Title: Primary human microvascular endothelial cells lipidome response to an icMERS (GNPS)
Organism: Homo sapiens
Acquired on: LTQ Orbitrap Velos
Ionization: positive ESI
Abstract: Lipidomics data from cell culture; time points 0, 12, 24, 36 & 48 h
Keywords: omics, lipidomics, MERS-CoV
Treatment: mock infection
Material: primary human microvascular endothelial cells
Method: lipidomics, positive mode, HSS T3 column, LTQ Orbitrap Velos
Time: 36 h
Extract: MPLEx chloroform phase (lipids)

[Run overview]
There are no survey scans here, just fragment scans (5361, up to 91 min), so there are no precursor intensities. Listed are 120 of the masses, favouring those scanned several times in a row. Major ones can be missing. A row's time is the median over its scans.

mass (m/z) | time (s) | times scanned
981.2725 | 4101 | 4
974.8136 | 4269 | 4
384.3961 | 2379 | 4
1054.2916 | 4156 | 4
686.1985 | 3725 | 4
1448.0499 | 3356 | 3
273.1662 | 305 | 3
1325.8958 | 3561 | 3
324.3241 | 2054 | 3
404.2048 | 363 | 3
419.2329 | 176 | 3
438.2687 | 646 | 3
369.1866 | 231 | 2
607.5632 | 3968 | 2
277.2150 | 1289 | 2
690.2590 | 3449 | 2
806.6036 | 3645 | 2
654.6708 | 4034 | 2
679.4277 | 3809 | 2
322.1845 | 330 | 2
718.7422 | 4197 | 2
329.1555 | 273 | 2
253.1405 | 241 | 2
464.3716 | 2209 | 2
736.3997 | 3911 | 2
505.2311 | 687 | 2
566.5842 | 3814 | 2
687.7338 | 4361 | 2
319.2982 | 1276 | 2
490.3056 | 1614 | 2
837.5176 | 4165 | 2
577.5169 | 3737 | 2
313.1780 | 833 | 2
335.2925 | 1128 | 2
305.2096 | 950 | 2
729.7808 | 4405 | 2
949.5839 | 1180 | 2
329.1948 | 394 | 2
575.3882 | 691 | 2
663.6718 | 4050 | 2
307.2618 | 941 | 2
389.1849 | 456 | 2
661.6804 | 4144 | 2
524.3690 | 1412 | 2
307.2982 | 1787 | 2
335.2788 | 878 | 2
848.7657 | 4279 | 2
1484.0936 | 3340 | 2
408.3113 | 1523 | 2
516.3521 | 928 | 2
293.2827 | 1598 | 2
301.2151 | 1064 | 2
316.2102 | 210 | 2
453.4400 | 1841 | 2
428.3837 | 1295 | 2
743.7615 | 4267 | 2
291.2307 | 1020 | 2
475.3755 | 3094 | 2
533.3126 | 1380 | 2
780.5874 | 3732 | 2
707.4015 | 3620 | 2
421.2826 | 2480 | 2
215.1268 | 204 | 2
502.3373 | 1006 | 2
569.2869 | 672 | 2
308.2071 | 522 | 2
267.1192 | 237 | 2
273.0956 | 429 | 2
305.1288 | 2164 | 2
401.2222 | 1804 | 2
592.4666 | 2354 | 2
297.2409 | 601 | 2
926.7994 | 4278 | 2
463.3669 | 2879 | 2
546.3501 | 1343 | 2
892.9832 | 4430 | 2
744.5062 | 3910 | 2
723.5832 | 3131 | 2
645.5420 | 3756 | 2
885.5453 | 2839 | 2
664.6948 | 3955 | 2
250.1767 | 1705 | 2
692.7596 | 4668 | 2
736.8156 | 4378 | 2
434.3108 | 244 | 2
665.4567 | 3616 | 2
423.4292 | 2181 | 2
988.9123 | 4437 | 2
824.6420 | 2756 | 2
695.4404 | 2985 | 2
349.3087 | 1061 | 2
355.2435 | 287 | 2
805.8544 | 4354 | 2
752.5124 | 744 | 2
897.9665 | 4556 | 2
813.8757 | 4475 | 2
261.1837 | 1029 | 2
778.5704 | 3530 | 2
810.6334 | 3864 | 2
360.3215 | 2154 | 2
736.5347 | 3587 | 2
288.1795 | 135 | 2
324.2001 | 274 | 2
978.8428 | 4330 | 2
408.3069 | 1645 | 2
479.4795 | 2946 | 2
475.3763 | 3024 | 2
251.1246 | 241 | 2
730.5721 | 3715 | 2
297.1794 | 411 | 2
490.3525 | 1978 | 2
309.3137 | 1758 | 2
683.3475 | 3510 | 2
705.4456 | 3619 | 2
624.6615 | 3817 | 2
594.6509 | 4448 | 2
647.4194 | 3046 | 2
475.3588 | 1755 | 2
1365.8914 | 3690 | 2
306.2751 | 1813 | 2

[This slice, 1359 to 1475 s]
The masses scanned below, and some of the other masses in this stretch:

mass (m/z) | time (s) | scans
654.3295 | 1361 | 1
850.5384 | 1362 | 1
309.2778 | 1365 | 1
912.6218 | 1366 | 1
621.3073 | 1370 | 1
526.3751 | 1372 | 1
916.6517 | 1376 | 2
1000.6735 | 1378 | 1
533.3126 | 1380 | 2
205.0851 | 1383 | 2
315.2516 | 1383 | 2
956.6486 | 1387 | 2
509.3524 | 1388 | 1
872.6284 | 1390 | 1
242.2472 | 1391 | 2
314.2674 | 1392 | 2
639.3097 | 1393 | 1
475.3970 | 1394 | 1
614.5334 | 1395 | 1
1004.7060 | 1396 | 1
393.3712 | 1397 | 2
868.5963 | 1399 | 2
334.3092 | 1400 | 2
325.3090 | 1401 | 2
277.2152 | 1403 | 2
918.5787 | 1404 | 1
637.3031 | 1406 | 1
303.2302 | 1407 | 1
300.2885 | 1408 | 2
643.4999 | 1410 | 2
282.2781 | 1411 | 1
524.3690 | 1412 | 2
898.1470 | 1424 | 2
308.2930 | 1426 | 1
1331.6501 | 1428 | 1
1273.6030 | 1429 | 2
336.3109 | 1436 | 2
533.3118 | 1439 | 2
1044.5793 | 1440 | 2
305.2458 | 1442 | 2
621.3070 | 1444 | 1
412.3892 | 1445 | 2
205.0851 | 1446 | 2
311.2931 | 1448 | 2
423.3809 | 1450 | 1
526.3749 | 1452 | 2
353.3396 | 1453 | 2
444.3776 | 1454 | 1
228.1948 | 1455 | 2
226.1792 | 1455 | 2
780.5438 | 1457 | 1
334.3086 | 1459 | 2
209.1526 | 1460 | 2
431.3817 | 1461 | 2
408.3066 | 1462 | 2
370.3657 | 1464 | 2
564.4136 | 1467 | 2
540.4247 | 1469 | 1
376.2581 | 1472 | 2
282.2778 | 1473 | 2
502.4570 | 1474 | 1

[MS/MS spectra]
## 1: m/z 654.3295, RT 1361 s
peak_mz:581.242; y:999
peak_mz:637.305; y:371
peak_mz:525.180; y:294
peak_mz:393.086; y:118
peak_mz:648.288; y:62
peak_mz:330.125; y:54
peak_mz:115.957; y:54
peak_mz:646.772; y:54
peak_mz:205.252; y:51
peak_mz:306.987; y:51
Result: Best ion formula, uncertain: C33H54NO8P2+.
Structure candidates for C33H50O8P2 [M+NH4]+, most likely first: CC(C)(C)c1ccc(OP2(=O)OCC3(CO2)COP(=O)(Oc2ccc(C(C)(C)C)cc2C(C)(C)C)OC3)c(C(C)(C)C)c1 (33%) | none of these (67%)
Fragment ions: 330.125: C18H21NO3P+ | 393.086: C15H23O8P2+ | 525.180: C25H35O8P2+ loss of C8H19N | 581.242: C29H43O8P2+ loss of C4H11N | 637.305: C33H51O8P2+ loss of NH3

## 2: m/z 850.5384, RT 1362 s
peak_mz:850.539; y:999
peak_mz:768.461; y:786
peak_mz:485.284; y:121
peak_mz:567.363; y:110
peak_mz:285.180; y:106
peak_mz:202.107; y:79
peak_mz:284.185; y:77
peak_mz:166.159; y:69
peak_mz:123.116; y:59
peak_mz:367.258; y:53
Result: By mass alone: 166.159 C11H20N+, 123.116 C9H15+. No formula scored well. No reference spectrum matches.

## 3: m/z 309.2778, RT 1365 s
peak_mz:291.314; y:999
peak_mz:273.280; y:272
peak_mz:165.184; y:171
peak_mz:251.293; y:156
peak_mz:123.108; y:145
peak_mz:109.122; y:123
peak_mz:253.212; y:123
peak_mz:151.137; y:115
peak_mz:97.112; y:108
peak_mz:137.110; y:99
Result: The ion is C20H37O2+. This scan alone may not settle the call. Much of the strong signal is not assigned to this ion.

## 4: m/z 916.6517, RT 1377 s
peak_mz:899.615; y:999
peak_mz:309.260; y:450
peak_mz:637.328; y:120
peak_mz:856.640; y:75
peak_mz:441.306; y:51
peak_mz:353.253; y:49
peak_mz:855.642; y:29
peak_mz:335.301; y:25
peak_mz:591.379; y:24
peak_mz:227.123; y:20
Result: Best ion formula, uncertain: C46H94NO16+. This scan alone may not settle the call.

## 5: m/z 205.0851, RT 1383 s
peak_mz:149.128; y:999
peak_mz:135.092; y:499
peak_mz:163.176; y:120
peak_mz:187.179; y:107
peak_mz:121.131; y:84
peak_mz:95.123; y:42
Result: The ion is C12H13O3+. This scan alone may not settle the call. Much of the strong signal is not assigned to this ion.

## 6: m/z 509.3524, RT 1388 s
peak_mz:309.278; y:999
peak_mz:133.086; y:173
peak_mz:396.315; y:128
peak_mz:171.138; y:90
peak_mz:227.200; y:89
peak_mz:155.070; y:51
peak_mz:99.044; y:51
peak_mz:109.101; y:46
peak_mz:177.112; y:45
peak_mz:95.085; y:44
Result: By mass alone: 171.138 C10H19O2+, 155.070 C8H11O3+, 133.086 C6H13O3+, 99.044 C5H7O2+. Possible markers: 133.086 (polyethylene glycol unit). No formula scored well. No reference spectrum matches.

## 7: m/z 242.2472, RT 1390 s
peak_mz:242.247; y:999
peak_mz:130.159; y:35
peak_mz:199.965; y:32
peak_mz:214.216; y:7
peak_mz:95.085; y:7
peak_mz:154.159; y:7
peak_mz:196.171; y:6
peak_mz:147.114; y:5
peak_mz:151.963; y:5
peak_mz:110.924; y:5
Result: Losses from the precursor: C2H4 to 214.216. By mass alone: 154.159 C10H20N+, 130.159 C8H20N+. No formula scored well. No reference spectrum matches.

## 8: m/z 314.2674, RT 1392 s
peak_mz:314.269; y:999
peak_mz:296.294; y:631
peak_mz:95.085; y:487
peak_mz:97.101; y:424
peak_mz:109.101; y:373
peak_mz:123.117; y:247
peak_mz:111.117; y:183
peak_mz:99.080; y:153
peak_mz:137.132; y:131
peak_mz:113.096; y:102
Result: Ion C18H36NO3+, likely [M+H]+ of C18H35NO3; structure open.
Fragment ions: 95.085: C7H11+ | 97.101: C7H13+ | 99.080: C6H11O+ | 109.101: C8H13+ | 111.117: C8H15+ | 113.096: C7H13O+ | 123.117: C9H15+ loss of C9H21NO3 | 137.132: C10H17+ loss of C8H19NO3 | 314.269: C18H36NO3+ (precursor)

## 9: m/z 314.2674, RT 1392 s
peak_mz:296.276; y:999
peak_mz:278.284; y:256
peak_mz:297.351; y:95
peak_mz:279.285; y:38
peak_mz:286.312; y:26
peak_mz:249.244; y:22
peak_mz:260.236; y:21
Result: Best ion formula, uncertain: C18H36NO3+. Much of the strong signal is not assigned to this ion.

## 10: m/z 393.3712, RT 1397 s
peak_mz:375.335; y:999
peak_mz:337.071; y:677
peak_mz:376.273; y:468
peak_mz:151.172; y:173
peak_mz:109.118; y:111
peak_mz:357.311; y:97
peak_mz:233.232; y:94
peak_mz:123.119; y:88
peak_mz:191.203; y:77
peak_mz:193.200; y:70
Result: Best ion formula, uncertain: C26H49O2+. This scan alone may not settle the call. Much of the strong signal is not assigned to this ion.

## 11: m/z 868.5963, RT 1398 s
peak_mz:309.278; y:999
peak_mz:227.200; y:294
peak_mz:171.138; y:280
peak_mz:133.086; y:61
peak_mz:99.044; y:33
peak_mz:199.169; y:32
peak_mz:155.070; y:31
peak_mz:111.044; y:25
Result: Ion C44H86NO15+, likely [M+NH4]+ of C44H82O15; structure open.
Structure candidates for C44H82O15 [M+NH4]+, most likely first: CCCCCCCCC=CCCCCCCCC(=O)OCCOCCOCCOCCOCCOCCOCCOCCOCCOCCOC(=O)CCCCC(=O)O (in silico) (17%) | none of these (83%)
Fragment ions: 133.086: C6H13O3+ | 171.138: C10H19O2+ | 227.200: C14H27O2+ | 309.278: C20H37O2+

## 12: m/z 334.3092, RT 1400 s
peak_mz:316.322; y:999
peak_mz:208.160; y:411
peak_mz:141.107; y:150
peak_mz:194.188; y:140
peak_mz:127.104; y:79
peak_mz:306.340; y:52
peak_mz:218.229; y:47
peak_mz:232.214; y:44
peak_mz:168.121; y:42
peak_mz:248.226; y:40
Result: The ion is C22H40NO+. This scan alone may not settle the call. Much of the strong signal is not assigned to this ion.

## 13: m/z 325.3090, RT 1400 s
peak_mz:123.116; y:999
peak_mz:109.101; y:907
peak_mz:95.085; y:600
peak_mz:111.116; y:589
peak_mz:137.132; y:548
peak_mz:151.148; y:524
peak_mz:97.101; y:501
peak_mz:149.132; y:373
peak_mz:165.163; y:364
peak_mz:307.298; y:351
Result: Ion C21H41O2+, likely [M+H]+ of C21H40O2; structure open.
Fragment ions: 95.085: C7H11+ | 97.101: C7H13+ | 109.101: C8H13+ | 111.116: C8H15+ | 123.116: C9H15+ | 137.132: C10H17+ loss of C11H24O2 | 149.132: C11H17+ | 151.148: C11H19+ loss of C10H22O2 | 165.163: C12H21+ loss of C9H20O2 | 307.298: C21H39O+ loss of H2O

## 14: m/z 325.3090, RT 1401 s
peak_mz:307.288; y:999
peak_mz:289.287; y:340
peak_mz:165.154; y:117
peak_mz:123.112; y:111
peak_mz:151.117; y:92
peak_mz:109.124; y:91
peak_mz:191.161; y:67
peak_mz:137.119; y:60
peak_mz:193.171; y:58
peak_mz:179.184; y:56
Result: The ion is C21H41O2+. This scan alone may not settle the call. Much of the strong signal is not assigned to this ion.

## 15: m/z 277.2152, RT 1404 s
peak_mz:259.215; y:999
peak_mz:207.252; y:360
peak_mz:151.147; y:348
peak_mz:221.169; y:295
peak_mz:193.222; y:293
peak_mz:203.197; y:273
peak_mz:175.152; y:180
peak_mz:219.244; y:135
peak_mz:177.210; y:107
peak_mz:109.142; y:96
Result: The ion is C18H29O2+. This scan alone may not settle the call. Much of the strong signal is not assigned to this ion.

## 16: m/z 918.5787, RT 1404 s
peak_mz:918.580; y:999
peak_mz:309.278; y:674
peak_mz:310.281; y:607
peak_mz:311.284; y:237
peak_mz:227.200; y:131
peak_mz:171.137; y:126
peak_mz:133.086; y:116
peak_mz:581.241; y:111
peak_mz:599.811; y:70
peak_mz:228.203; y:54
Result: By mass alone: 171.137 C10H19O2+, 133.086 C6H13O3+. Possible markers: 133.086 (polyethylene glycol unit). No formula scored well. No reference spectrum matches.

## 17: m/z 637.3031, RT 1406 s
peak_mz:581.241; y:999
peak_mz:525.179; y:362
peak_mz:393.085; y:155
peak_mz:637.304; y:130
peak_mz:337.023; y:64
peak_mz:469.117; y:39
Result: Losses from the precursor: C4H8 to 581.241. Formula candidates: C29H49O15+ 0.88. If right, neutral C29H48O15, [M+H]+. If C29H49O15+: fragments: 581.241 C25H41O15+, 525.179 C21H33O15+, 393.085 C11H21O15+. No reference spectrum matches.

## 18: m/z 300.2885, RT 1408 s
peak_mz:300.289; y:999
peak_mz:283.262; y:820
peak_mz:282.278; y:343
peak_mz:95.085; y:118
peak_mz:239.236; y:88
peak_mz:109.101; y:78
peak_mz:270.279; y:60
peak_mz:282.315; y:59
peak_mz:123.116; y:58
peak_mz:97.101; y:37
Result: Tentatively Palmitoylethanolamide, CCCCCCCCCCCCCCCC(=O)NCCO or a related isomer (C18H37NO2, [M+H]+). Class: Organonitrogen compounds.
Fragment ions: 95.085: C7H11+ | 97.101: C7H13+ | 109.101: C8H13+ | 123.116: C9H15+ | 239.236: C16H31O+ loss of C2H7NO | 270.279: C17H36NO+ loss of CH2O | 282.278: C18H36NO+ loss of H2O | 283.262: C18H35O2+ loss of NH3 | 300.289: C18H38NO2+ (precursor)

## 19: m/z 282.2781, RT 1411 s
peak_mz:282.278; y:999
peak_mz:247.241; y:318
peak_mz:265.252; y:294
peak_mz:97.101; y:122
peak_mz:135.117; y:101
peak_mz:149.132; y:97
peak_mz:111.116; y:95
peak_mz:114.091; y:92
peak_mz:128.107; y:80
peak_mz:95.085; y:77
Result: The ion is C18H36NO+. Class: Fatty Acyls.
Fragment ions: 95.085: C7H11+ loss of C11H25NO | 97.101: C7H13+ loss of C11H23NO | 111.116: C8H15+ loss of C10H21NO | 114.091: C6H12NO+ loss of C12H24 | 128.107: C7H14NO+ loss of C11H22 | 135.117: C10H15+ | 149.132: C11H17+ | 247.241: C18H31+ loss of H2O + NH3 | 265.252: C18H33O+ loss of NH3 | 282.278: C18H36NO+ (precursor)

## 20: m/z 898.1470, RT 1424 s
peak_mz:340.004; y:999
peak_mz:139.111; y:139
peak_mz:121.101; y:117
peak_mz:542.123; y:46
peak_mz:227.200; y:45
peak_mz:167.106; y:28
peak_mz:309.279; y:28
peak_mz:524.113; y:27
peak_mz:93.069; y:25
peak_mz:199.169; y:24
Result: By mass alone: 139.111 C9H15O+, 121.101 C9H13+. No formula scored well. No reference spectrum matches.

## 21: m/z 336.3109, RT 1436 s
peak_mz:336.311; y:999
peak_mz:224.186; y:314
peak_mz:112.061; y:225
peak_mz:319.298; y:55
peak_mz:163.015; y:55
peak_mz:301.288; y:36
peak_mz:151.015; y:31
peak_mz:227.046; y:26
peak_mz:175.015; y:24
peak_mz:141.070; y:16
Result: [M+H]+ of C19H37N5; best candidate, uncertain: CC(C)(C)CC(C)(C)Nc1ncnc(NC(C)(C)CC(C)(C)C)n1. Class: Triazines.
Structure candidates for C19H37N5 [M+H]+, most likely first: CC(C)(C)CC(C)(C)Nc1ncnc(NC(C)(C)CC(C)(C)C)n1 (65%) | 2-N,4-N-bis(2-ethylhexyl)-1,3,5-triazine-2,4-diamine, CCCCC(CC)CNc1ncnc(NCC(CC)CCCC)n1 (6%) | CCC(C)(C)C(C)(C)Nc1ncnc(NC(C)(C)C(C)(C)CC)n1 (5%) | none of these (24%)
Fragment ions: 141.070: C11H9+ | 224.186: C11H22N5+ loss of C8H16 | 336.311: C19H38N5+ (precursor)

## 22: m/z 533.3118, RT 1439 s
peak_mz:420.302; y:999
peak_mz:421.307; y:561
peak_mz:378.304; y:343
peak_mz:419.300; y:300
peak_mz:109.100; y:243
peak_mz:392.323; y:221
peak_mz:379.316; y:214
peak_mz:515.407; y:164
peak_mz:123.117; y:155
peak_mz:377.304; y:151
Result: By mass alone: 123.117 C9H15+, 109.100 C8H13+. No formula scored well. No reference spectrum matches.

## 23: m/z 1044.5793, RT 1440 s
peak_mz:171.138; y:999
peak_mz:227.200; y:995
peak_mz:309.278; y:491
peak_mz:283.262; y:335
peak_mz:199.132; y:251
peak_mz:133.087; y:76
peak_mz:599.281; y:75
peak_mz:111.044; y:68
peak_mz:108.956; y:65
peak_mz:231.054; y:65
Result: By mass alone: 171.138 C10H19O2+, 111.044 C6H7O2+. No formula scored well. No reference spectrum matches.

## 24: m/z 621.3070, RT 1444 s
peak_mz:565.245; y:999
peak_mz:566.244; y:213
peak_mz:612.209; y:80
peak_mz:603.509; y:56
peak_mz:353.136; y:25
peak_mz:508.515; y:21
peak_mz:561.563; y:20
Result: Losses from the precursor: C4H8 to 565.245. Formula candidates: C29H49O14+ 0.10; C33H49O9S+ 0.08. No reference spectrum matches.

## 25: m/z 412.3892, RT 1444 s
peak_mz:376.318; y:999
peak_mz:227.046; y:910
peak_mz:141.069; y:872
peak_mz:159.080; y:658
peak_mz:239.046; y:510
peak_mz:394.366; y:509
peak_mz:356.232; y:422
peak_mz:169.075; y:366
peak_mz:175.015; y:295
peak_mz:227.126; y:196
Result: By mass alone: 141.069 C11H9+. No formula scored well. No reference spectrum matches.

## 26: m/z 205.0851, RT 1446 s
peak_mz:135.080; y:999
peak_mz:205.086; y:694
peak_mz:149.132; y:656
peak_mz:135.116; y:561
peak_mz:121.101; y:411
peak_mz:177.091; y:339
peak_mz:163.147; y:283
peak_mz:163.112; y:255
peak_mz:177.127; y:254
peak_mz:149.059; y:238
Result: Best ion formula, uncertain: C12H13O3+.

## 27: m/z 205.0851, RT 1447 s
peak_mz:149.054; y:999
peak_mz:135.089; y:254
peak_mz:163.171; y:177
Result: The ion is C12H13O3+. This scan alone may not settle the call. Much of the strong signal is not assigned to this ion.

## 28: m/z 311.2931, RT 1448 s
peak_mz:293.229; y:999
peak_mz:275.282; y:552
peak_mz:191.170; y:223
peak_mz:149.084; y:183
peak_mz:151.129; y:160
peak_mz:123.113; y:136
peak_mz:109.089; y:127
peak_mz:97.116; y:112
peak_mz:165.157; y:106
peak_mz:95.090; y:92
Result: Best ion formula, uncertain: C20H39O2+. Much of the strong signal is not assigned to this ion.

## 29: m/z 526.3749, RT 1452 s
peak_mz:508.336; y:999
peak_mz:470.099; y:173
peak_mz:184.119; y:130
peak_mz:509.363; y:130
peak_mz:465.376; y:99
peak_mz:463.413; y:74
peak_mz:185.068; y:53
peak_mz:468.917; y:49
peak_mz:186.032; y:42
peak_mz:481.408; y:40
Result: Best ion formula, uncertain: C26H55NO7P+. The selected precursor is its M+2 isotope peak.

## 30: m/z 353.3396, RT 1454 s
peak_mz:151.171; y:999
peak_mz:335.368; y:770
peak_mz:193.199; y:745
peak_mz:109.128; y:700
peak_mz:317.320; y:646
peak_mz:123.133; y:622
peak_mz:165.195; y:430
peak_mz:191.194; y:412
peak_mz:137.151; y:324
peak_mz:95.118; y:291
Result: The ion is C23H45O2+. This scan alone may not settle the call. Much of the strong signal is not assigned to this ion.

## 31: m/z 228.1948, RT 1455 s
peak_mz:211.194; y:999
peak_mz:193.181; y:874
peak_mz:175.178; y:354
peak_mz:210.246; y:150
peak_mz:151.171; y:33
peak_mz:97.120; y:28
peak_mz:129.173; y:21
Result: The ion is C13H26NO2+. This scan alone may not settle the call.

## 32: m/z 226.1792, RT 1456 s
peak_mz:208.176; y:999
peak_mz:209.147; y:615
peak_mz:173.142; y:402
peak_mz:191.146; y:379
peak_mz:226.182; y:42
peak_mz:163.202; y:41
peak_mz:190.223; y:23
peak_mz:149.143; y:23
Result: The ion is C13H24NO2+. This scan alone may not settle the call. Much of the strong signal is not assigned to this ion.

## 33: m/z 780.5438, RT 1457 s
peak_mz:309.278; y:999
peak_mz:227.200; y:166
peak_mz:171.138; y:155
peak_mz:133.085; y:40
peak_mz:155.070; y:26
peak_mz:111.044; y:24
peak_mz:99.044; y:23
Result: Ion C40H78NO13+, likely [M+NH4]+ of C40H74O13; structure open.
Structure candidates for C40H74O13 [M+NH4]+, most likely first: CCCCCCCCC=CCCCCCCCC(=O)OCCOCCOCCOCCOCCOCCOCCOCCOC(=O)CCCCC(=O)O (in silico) (19%) | none of these (81%)
Fragment ions: 133.085: C6H13O3+ | 171.138: C10H19O2+ | 227.200: C14H27O2+ | 309.278: C20H37O2+

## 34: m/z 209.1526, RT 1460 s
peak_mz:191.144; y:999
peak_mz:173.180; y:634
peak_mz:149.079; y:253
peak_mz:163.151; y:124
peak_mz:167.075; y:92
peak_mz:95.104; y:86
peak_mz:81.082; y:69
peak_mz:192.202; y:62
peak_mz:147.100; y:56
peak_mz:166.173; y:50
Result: Best ion formula, uncertain: C13H21O2+.

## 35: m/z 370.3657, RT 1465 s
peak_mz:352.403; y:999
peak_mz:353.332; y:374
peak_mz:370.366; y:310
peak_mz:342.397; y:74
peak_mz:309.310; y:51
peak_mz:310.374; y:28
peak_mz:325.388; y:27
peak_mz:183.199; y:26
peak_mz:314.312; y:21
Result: The ion is C23H48NO2+. This scan alone may not settle the call. Much of the strong signal is not assigned to this ion.

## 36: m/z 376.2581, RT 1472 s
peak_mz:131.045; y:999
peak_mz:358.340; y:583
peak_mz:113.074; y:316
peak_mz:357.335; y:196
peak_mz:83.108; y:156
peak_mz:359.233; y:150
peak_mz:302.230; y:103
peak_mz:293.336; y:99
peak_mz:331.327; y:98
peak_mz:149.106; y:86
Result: Best ion formula, uncertain: C21H34N3O3+. This scan alone may not settle the call.

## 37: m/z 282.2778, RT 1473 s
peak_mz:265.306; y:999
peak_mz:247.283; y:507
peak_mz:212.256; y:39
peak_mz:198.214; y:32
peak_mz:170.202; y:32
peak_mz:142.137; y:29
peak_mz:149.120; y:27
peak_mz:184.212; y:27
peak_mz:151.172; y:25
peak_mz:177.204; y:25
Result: The ion is C18H36NO+. This scan alone may not settle the call. Much of the strong signal is not assigned to this ion.

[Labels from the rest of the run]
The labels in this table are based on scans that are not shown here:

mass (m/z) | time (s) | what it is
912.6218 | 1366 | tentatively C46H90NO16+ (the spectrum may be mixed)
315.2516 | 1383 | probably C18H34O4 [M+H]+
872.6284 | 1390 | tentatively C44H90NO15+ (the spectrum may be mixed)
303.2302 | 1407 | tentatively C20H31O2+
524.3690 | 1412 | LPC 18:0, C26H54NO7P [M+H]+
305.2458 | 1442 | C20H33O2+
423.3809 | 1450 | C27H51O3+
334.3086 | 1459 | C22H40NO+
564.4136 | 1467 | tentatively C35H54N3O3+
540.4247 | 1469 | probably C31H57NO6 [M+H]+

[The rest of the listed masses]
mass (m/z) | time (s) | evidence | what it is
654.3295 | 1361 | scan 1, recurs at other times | tentatively C33H54NO8P2+ (perhaps background, or a peak's tail)
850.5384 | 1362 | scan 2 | unknown
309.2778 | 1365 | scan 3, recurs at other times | probably C20H37O2+ (the spectrum may be mixed) (perhaps background, or a peak's tail)
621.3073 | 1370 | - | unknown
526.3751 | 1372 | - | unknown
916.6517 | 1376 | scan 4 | tentatively C46H94NO16+
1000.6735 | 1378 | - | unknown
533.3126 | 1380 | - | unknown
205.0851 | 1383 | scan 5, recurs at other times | probably C12H13O3+ (the spectrum may be mixed) (perhaps background, or a peak's tail)
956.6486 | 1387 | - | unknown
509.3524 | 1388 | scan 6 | unknown
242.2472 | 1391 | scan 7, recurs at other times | unknown (perhaps background, or a peak's tail)
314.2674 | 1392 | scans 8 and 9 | probably C18H35NO3 [M+H]+
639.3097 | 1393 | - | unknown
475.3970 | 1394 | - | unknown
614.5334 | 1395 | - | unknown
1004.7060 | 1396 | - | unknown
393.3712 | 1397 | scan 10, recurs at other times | tentatively C26H49O2+ (the spectrum may be mixed) (perhaps background, or a peak's tail)
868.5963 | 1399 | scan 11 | probably C44H82O15 [M+NH4]+
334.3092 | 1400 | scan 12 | probably C22H40NO+ (the spectrum may be mixed)
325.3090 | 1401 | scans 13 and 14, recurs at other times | probably C21H40O2 [M+H]+ (perhaps background, or a peak's tail)
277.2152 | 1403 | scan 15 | probably C18H29O2+ (the spectrum may be mixed)
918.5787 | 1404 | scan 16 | unknown
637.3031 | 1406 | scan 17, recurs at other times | unknown (perhaps background, or a peak's tail)
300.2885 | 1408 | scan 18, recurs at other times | tentatively Palmitoylethanolamide or an isomer, C18H37NO2 [M+H]+ (perhaps background, or a peak's tail)
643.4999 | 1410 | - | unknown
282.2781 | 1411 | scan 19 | C18H36NO+
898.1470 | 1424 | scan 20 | unknown
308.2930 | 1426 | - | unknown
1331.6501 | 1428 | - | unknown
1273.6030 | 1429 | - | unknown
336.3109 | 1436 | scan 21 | tentatively CC(C)(C)CC(C)(C)Nc1ncnc(NC(C)(C)CC(C)(C)C)n1, C19H37N5 [M+H]+, usually a lab contaminant
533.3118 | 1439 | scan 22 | unknown
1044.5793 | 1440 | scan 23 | unknown
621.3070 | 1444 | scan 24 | unknown
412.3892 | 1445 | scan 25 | unknown
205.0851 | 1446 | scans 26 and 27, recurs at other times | tentatively C12H13O3+ (perhaps background, or a peak's tail)
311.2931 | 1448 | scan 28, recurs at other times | tentatively C20H39O2+ (the spectrum may be mixed) (perhaps background, or a peak's tail)
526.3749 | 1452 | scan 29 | perhaps an isotope peak of C26H55NO7P+
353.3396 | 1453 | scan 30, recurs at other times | probably C23H45O2+ (the spectrum may be mixed) (perhaps background, or a peak's tail)
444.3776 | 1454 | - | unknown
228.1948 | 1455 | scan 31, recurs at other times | probably C13H26NO2+ (perhaps background, or a peak's tail)
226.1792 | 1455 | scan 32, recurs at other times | probably C13H24NO2+ (the spectrum may be mixed) (perhaps background, or a peak's tail)
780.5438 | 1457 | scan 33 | probably C40H74O13 [M+NH4]+
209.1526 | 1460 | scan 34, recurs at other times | tentatively C13H21O2+ (perhaps background, or a peak's tail)
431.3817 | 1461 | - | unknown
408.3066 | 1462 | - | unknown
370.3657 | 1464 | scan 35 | probably C23H48NO2+ (the spectrum may be mixed)
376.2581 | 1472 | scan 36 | tentatively C21H34N3O3+
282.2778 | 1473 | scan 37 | probably C18H36NO+ (the spectrum may be mixed)
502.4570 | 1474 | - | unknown